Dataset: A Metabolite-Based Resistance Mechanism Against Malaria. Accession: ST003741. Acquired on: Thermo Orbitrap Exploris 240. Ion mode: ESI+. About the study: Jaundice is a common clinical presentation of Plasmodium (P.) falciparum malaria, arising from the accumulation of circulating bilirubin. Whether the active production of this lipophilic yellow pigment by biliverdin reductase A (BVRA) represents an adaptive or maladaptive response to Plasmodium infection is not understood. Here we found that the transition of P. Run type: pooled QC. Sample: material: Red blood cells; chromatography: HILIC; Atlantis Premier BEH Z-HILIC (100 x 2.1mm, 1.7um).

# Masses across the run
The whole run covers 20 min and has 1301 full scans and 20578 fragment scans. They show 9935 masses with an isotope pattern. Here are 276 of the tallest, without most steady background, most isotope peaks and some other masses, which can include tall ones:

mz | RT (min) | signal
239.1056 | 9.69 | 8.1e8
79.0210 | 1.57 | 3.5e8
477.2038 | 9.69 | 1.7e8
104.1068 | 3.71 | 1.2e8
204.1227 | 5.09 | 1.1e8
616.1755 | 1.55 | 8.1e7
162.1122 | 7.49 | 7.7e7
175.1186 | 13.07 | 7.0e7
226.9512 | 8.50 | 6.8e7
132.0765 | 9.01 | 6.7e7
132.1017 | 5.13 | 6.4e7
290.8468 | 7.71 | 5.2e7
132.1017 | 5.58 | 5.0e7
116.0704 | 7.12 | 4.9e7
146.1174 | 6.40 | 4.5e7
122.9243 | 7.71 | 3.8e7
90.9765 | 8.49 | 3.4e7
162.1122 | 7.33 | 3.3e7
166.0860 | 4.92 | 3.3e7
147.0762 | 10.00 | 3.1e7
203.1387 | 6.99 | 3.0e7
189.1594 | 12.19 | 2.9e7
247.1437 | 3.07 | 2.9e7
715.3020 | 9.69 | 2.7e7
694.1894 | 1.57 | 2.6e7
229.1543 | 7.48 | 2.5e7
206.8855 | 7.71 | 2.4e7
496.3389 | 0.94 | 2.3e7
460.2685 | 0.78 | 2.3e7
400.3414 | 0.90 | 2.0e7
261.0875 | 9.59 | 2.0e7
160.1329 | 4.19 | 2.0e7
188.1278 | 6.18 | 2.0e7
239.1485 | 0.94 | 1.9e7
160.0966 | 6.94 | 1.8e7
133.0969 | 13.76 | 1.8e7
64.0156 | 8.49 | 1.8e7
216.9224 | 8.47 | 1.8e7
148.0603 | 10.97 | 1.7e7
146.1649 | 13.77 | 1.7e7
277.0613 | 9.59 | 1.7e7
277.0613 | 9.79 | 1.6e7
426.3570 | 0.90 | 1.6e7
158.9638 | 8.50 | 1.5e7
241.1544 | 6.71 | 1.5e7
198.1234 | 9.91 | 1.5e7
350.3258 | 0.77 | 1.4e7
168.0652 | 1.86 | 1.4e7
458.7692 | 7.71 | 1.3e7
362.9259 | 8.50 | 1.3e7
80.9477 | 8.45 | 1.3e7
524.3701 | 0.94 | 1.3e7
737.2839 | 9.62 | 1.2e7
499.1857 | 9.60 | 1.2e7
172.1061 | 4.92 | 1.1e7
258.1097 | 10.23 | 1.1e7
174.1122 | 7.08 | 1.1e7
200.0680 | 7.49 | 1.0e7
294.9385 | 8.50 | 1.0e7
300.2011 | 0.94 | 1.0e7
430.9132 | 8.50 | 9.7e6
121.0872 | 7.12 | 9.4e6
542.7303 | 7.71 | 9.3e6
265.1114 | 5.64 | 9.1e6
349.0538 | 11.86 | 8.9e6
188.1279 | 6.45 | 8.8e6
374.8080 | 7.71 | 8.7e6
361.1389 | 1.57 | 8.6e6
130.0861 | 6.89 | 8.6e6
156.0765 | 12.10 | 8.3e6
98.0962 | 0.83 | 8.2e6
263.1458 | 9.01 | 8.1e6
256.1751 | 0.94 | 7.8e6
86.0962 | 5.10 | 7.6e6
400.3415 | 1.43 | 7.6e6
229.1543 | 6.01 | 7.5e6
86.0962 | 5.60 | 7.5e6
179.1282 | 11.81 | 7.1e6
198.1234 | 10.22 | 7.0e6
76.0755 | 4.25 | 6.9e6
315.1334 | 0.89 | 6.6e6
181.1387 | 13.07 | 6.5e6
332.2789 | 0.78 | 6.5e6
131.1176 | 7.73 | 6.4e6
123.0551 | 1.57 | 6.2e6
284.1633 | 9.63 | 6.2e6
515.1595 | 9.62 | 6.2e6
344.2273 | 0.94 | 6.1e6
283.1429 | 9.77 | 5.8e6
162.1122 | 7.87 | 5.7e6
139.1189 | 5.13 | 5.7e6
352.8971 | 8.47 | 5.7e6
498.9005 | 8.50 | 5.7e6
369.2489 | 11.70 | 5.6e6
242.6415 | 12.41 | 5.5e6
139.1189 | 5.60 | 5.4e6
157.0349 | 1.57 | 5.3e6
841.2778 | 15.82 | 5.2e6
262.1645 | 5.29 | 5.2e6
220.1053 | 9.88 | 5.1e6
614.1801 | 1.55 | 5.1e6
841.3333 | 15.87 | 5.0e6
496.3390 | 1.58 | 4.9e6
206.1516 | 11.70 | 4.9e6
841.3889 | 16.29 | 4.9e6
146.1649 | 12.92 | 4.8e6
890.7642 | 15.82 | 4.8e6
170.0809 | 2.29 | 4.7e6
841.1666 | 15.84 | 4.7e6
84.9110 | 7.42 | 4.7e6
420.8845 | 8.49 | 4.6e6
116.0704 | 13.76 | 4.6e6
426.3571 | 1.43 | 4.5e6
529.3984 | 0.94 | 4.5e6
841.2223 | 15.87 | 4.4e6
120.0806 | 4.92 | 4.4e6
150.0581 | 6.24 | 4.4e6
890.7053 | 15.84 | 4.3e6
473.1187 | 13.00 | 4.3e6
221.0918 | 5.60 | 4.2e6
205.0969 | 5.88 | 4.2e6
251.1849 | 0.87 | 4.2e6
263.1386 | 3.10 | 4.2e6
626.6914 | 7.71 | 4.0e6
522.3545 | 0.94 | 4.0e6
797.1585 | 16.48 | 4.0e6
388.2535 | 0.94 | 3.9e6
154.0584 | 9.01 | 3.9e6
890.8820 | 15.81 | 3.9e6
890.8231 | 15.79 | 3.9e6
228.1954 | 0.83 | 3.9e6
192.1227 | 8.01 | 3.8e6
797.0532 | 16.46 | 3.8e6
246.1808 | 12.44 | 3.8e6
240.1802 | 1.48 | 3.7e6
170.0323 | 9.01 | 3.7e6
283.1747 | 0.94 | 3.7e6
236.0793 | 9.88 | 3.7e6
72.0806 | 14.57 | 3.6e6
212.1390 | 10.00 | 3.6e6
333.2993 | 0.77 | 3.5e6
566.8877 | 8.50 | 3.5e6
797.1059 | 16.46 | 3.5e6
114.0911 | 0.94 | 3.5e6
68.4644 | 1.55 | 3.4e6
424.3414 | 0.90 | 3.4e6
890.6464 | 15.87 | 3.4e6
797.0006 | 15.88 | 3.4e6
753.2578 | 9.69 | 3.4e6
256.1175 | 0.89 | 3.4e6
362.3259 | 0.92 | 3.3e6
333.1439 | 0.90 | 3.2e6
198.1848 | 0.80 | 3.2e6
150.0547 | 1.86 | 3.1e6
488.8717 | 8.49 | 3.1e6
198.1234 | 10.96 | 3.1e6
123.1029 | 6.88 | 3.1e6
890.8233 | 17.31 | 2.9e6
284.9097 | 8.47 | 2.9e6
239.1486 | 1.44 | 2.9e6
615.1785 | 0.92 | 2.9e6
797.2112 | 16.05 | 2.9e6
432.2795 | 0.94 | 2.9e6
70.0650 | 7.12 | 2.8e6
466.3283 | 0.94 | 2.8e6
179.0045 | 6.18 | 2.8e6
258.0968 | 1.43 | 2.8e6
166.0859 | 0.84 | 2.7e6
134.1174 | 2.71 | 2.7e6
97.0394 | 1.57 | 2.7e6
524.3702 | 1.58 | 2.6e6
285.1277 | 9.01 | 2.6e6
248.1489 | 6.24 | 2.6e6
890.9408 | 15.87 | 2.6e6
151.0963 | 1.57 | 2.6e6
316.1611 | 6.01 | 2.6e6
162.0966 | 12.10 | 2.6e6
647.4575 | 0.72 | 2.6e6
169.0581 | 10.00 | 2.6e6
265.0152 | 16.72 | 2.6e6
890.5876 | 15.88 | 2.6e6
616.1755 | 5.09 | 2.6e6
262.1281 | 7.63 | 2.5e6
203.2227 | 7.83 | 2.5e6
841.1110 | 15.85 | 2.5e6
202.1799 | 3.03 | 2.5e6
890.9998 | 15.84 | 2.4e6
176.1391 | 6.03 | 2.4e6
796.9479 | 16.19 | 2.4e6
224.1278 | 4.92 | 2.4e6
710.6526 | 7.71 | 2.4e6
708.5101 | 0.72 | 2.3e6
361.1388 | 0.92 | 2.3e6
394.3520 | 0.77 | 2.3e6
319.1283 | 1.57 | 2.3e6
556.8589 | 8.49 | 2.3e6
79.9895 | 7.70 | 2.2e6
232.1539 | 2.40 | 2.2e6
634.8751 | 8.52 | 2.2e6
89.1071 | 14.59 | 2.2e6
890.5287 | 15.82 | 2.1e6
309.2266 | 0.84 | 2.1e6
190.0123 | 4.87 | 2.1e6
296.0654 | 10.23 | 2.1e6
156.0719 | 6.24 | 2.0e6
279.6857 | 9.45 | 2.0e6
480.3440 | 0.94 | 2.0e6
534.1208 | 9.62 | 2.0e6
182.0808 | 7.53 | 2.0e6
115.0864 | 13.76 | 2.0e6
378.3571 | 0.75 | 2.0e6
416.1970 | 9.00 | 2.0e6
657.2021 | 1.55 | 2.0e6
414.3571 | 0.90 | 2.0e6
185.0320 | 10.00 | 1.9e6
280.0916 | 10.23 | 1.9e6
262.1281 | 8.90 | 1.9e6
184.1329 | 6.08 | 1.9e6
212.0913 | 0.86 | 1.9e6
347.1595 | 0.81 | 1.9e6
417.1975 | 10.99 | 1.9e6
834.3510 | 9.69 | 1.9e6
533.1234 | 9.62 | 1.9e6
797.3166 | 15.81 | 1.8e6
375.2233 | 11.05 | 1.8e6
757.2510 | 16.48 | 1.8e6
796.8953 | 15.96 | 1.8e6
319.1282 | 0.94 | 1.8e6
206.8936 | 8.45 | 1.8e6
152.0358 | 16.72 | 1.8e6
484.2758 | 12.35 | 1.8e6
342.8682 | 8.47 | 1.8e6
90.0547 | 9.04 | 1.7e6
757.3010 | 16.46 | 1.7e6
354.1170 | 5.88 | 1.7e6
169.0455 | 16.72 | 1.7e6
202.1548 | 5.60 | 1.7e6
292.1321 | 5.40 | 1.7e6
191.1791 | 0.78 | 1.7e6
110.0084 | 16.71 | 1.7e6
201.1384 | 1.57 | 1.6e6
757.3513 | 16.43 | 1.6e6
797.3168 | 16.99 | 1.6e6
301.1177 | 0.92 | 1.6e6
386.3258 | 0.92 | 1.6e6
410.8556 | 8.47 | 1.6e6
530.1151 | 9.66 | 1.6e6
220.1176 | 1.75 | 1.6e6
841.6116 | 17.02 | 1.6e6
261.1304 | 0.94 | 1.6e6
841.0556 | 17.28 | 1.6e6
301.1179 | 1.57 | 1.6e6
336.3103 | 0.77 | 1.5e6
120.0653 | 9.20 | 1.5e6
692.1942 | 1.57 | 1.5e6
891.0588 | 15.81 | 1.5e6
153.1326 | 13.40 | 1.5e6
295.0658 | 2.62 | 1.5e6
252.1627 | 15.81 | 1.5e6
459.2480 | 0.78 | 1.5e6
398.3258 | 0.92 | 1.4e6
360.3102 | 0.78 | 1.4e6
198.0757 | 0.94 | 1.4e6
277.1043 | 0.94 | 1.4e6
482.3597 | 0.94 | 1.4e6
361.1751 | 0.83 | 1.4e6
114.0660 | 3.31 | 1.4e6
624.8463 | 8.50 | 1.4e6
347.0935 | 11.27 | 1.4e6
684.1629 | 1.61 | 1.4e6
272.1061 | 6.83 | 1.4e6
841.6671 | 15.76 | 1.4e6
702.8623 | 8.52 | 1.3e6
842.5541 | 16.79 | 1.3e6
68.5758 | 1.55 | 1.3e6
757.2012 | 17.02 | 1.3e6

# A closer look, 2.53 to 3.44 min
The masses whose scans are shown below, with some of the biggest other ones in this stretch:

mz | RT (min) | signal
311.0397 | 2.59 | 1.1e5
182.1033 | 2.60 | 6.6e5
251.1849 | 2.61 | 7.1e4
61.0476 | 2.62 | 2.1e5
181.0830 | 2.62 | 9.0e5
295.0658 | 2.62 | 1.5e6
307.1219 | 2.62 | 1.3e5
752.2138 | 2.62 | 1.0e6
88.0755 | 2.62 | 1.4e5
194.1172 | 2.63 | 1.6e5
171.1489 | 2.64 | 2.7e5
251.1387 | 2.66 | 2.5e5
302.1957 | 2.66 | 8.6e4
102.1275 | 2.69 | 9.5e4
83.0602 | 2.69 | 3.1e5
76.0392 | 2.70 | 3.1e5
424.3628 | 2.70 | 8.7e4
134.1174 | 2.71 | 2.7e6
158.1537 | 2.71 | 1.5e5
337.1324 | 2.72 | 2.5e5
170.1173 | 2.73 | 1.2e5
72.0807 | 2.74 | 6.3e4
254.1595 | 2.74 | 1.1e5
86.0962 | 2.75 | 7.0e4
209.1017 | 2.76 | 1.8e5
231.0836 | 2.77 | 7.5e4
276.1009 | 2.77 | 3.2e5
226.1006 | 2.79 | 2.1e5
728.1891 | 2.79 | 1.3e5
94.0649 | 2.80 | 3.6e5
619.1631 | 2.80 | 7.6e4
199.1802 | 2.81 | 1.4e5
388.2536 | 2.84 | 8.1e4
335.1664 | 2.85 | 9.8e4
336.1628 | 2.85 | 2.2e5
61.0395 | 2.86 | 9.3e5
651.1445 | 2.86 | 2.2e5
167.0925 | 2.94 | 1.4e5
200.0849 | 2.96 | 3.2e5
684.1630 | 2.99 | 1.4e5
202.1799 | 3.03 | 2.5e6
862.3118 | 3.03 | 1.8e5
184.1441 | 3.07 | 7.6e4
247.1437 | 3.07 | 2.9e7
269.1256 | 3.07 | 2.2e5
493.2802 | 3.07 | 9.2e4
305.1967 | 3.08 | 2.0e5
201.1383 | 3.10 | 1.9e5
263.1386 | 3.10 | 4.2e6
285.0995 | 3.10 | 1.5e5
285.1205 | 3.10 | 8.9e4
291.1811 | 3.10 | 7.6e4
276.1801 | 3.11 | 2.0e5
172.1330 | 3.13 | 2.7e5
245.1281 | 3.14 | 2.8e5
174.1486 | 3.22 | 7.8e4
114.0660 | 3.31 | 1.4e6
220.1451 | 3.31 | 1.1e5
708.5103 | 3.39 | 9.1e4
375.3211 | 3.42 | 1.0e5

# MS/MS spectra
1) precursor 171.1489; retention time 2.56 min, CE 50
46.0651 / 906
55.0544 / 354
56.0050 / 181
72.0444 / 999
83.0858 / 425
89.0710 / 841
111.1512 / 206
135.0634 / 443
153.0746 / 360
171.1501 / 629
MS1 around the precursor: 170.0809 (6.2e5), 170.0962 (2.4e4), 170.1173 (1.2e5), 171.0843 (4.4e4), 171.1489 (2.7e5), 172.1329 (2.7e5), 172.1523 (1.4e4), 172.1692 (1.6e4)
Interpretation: Assigned ions: 89.0710 C3H9N2O+, 83.0858 C6H11+, 72.0444 C3H6NO+, 55.0544 C4H7+, 46.0651 C2H8N+. Likely 3-Cyclohexyl-1,1-dimethylurea, CN(C)C(=O)NC1CCCCC1 (C9H18N2O, [M+H]+). Confidence 0.90. Likely class: Organic carbonic acids and derivatives.
Chance of each structure for C9H18N2O [M+H]+: 3-Cyclohexyl-1,1-dimethylurea, CN(C)C(=O)NC1CCCCC1: 0.90; something else: 0.10

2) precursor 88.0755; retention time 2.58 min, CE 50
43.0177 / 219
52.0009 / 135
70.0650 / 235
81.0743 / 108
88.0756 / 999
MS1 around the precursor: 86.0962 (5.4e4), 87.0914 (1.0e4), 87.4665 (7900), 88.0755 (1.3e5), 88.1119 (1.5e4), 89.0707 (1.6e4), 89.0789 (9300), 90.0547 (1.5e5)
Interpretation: Precursor loses H2O to 70.0650, C2H7N to 43.0177. Ion C4H10NO+, likely [M+H]+ of C4H9NO; structure open. Confidence 0.83.
Chance of each structure for C4H9NO [M+H]+: 2-(1-Aziridinyl)ethanol, OCCN1CC1: 0.32; (1-methylaziridin-2-yl)methanol, CN1CC1CO: 0.04; 3-aminobut-3-en-2-ol, C=C(N)C(C)O: 0.04; something else: 0.60

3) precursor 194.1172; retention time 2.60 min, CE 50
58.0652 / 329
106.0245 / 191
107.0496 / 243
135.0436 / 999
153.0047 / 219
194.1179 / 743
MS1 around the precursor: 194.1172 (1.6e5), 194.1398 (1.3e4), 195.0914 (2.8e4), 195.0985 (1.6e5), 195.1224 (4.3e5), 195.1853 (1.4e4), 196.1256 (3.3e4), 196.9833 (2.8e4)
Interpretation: Precursor loses C3H9N to 135.0436. Low-mass fragments fit 58.0652 C3H8N+. Formula: undetermined. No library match.

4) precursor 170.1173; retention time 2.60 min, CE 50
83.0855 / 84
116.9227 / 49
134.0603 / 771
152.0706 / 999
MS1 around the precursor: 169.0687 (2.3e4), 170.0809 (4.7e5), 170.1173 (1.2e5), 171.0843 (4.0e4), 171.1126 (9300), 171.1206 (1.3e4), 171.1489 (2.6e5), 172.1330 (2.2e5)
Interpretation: Best ion formula, uncertain: C9H16NO2+. This scan alone may not settle the call. Much of the strong signal is not assigned to this ion. The spectrum may be mixed.

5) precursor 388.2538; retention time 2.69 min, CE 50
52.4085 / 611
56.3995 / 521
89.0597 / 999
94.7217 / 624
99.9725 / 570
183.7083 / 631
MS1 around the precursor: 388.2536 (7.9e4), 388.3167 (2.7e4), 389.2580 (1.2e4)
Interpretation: Best ion formula, uncertain: C16H38NO9+. This scan alone may not settle the call. Much of the strong signal is not assigned to this ion.

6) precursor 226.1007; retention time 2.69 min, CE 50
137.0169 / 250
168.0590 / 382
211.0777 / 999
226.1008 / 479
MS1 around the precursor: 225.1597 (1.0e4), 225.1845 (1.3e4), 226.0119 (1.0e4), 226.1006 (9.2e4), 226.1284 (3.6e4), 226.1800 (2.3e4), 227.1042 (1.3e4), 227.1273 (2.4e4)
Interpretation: Ion C10H16N3OS+, likely [M+H]+ of C10H15N3OS; structure open. Confidence 0.80.

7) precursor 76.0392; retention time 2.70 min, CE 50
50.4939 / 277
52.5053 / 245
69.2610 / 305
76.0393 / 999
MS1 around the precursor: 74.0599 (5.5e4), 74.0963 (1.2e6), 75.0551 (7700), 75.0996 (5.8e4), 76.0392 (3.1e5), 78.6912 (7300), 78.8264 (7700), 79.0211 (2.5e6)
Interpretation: Best ion formula, uncertain: C2H6NO2+. This scan alone may not settle the call.

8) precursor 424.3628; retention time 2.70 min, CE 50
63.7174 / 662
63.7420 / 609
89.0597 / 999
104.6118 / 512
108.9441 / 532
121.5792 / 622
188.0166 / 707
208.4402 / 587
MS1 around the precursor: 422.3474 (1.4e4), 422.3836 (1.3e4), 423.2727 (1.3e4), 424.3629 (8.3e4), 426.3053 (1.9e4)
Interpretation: Best ion formula, uncertain: C22H50NO6+. This scan alone may not settle the call. Much of the strong signal is not assigned to this ion.

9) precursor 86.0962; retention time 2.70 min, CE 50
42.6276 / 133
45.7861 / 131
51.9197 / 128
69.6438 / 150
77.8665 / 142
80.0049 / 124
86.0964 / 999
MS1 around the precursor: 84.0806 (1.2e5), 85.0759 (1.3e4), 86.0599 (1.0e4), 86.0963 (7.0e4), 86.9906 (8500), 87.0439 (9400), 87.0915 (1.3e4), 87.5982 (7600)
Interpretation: Best ion formula, uncertain: C5H12N+. This scan alone may not settle the call.

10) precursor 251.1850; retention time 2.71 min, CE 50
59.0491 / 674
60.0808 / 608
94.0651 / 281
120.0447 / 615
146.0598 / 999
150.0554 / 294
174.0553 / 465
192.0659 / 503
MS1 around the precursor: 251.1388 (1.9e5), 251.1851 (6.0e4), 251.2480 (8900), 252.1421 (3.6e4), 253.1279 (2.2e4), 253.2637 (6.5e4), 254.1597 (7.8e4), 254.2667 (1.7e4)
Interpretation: Composition C12H27O5+; not identified further. This scan alone may not settle the call. Much of the strong signal is not assigned to this ion. The spectrum may be mixed.

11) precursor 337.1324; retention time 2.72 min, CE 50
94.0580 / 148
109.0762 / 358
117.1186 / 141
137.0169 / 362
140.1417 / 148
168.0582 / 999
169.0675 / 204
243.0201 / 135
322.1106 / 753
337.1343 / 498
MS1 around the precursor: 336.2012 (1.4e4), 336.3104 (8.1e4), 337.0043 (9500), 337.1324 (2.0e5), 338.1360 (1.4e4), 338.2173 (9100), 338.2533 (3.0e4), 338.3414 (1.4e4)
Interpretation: Fragment formulas: 169.0675 C9H13OS+, 168.0582 C7H10N3S+, 137.0169 C6H5N2S+, 109.0762 C6H9N2+. Best ion formula, uncertain: C15H21N4O3S+. Confidence 0.69.

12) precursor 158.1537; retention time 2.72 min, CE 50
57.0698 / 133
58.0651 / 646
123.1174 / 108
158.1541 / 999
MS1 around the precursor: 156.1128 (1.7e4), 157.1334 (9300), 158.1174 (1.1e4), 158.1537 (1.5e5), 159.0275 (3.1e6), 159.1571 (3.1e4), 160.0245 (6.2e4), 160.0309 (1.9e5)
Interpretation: Precursor loses H2O + NH3 to 123.1174. Assigned product ions: 58.0651 C3H8N+, 57.0698 C4H9+. [M+H]+ of C9H19NO; best candidate, uncertain: 2,2,6,6-Tetramethyl-4-piperidinol, CC1(C)CC(O)CC(C)(C)N1. Confidence 0.56.
Chance of each structure for C9H19NO [M+H]+: 2,2,6,6-Tetramethyl-4-piperidinol, CC1(C)CC(O)CC(C)(C)N1: 0.56; something else: 0.44

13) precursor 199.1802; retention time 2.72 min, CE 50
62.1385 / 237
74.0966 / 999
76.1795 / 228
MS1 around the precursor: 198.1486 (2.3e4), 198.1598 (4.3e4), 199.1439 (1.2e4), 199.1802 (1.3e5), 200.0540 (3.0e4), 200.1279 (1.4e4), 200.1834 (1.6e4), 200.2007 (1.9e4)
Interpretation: Ion C11H23N2O+, likely [M+H]+ of C11H22N2O; structure open. This scan alone may not settle the call. Confidence 0.89.
Chance of each structure for C11H22N2O [M+H]+: 3-cyclohexyl-1,1-diethylurea, CCN(CC)C(=O)NC1CCCCC1: 0.18; something else: 0.82

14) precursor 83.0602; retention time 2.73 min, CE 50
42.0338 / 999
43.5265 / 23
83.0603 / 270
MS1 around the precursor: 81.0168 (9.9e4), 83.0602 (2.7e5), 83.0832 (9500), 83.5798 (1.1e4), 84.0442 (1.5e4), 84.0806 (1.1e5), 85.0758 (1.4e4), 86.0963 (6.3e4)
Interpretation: Composition C4H7N2+; not identified further. This scan alone may not settle the call. Confidence 0.98.

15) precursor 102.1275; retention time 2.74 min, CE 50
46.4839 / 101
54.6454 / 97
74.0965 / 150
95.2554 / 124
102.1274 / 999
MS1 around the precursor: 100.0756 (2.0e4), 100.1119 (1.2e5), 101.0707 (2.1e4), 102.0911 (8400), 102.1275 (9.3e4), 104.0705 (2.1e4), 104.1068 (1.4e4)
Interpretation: Precursor loses C2H4 to 74.0965. Composition C6H16N+; not identified further. This scan alone may not settle the call.

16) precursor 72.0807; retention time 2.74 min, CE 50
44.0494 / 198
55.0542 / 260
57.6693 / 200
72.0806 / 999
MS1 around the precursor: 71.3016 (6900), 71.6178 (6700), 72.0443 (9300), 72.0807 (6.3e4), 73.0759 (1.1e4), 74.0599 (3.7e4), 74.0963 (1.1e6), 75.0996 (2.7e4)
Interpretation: Precursor loses NH3 to 55.0542, C2H4 to 44.0494. Composition C4H10N+; not identified further. Possibly formed in the source. Confidence 1.00.

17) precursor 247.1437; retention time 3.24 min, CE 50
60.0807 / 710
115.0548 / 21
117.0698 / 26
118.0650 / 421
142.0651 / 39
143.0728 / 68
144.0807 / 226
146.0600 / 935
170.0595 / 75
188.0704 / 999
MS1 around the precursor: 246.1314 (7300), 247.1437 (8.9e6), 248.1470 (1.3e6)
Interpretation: Neutral formula C14H18N2O2 ([M+H]+); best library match Hypaphorine, SMILES c1ccc2c(CC(C(=O)[O-])[N+](C)(C)C)c[nH]c2c1.

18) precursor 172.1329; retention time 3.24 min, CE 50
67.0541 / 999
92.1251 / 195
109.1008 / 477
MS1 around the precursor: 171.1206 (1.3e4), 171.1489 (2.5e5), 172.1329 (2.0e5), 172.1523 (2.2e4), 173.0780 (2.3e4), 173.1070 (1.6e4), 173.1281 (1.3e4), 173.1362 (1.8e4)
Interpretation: Assigned product ions: 109.1008 C8H13+, 67.0541 C5H7+. Composition C9H18NO2+; not identified further. Confidence 0.99.

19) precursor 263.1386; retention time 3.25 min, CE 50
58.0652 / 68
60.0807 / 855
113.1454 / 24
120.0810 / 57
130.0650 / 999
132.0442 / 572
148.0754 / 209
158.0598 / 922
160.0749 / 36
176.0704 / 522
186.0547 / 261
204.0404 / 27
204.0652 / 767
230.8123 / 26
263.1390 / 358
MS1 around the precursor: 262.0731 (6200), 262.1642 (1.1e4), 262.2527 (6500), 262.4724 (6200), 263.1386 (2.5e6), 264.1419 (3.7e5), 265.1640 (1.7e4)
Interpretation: Composition C14H19N2O3+; not identified further. Confidence 1.00.

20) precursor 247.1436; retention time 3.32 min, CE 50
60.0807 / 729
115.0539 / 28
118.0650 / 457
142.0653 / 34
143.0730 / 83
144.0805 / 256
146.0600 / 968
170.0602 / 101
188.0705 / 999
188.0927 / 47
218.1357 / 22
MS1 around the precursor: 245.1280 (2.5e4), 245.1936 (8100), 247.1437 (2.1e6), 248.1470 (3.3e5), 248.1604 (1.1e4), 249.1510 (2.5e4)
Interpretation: Putatively Hypaphorine (C14H18N2O2, [M+H]+): C[N+](C)(C)C(Cc1c[nH]c2ccccc12)C(=O)[O-]. Compound class: Organic acids and derivatives > Carboxylic acids and derivatives.

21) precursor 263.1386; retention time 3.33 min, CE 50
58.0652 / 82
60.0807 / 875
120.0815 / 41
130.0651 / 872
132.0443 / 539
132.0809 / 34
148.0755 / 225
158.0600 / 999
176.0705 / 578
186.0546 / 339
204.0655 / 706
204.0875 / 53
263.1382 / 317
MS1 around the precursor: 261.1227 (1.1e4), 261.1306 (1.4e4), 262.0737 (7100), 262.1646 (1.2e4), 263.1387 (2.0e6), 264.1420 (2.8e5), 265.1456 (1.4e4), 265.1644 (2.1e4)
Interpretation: Composition C14H19N2O3+; not identified further. Confidence 1.00.

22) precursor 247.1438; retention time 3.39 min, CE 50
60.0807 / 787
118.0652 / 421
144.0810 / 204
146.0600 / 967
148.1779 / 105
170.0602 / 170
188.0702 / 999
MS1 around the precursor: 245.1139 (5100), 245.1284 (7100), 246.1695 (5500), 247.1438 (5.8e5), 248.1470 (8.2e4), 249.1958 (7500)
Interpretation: Neutral formula C14H18N2O2 ([M+H]+); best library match Hypaphorine, SMILES C[N+](C)(C)C(Cc1c[nH]c2ccccc12)C(=O)[O-].

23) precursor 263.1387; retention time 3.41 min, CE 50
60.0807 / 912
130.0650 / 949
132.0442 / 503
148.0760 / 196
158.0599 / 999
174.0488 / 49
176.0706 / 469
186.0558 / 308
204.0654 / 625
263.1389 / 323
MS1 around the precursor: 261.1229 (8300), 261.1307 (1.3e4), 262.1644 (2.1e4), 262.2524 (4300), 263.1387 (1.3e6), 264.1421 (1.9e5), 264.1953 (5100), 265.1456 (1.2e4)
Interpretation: Fragments: 204.0654 C11H10NO3+, 176.0706 C10H10NO2+, 158.0599 C10H8NO+, 132.0442 C8H6NO+, 130.0650 C9H8N+, 60.0807 C3H10N+. Composition C14H19N2O3+; not identified further. Confidence 1.00.

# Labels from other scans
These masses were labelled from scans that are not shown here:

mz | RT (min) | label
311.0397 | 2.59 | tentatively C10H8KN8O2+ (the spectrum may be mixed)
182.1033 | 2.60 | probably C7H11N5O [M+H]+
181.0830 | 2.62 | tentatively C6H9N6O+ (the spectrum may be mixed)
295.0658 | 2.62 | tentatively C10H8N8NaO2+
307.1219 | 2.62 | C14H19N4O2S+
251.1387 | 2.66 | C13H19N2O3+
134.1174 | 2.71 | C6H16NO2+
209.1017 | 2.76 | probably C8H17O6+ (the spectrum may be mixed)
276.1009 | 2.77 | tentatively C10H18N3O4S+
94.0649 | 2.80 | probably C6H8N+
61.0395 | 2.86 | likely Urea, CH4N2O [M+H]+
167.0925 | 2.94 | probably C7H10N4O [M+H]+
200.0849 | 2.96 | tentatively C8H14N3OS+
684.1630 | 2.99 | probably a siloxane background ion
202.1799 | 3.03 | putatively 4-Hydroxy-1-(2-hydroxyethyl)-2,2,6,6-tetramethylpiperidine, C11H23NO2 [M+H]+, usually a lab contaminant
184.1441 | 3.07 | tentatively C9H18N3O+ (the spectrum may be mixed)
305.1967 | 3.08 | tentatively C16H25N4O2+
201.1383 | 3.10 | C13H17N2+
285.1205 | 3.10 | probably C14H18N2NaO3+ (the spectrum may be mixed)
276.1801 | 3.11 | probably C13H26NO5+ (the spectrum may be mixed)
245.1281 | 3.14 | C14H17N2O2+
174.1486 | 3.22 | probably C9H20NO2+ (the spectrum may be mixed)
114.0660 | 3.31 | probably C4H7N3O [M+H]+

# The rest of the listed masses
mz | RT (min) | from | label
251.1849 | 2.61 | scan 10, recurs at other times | probably C12H27O5+ (the spectrum may be mixed) (perhaps background, or a peak's tail)
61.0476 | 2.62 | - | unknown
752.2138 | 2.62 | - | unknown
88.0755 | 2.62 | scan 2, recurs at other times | probably C4H9NO [M+H]+ (perhaps background, or a peak's tail)
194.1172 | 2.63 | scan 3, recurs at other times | unknown (perhaps background, or a peak's tail)
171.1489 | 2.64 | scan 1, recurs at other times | likely 3-Cyclohexyl-1,1-dimethylurea, C9H18N2O [M+H]+ (perhaps background, or a peak's tail)
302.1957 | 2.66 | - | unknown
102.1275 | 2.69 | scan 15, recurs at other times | probably C6H16N+ (perhaps background, or a peak's tail)
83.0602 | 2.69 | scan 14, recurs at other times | probably C4H7N2+ (perhaps background, or a peak's tail)
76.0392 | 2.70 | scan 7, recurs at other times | tentatively C2H6NO2+ (perhaps background, or a peak's tail)
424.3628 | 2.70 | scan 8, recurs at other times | tentatively C22H50NO6+ (the spectrum may be mixed) (perhaps background, or a peak's tail)
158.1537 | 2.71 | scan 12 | tentatively 2,2,6,6-Tetramethyl-4-piperidinol, C9H19NO [M+H]+, usually a lab contaminant
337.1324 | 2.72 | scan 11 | tentatively C15H21N4O3S+
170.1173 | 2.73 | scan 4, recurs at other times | tentatively C9H16NO2+ (the spectrum may be mixed) (perhaps background, or a peak's tail)
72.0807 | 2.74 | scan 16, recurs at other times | C4H10N+ (perhaps background, or a peak's tail)
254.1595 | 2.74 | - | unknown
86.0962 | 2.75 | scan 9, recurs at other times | tentatively C5H12N+ (perhaps background, or a peak's tail)
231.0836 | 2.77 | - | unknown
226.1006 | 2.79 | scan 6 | probably C10H15N3OS [M+H]+
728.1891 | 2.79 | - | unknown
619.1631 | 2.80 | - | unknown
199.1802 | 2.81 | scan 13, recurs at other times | probably C11H22N2O [M+H]+ (perhaps background, or a peak's tail)
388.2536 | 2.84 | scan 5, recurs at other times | tentatively C16H38NO9+ (the spectrum may be mixed) (perhaps background, or a peak's tail)
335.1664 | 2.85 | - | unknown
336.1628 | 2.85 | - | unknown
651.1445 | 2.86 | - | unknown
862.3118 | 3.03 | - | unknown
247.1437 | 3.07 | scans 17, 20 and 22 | putatively Hypaphorine, C14H18N2O2 [M+H]+
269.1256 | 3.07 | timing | probably [M+Na]+ of the molecule that gives 247.1437 (putatively Hypaphorine)
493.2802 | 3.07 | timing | probably [2M+H]+ of the molecule that gives 247.1437 (putatively Hypaphorine)
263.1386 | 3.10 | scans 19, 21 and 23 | C14H19N2O3+
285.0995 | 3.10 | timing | probably [M+K]+ of the molecule that gives 247.1437 (putatively Hypaphorine)
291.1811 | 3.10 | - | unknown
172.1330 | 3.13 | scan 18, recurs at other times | C9H18NO2+ (perhaps background, or a peak's tail)
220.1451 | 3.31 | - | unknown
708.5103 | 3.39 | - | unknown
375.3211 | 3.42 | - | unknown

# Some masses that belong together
- At 3.07 min, 4 masses probably come from one molecule, putatively Hypaphorine (C14H18N2O2): 247.1437 [M+H]+, 269.1256 [M+Na]+, 285.0995 [M+K]+ and 493.2802 [2M+H]+.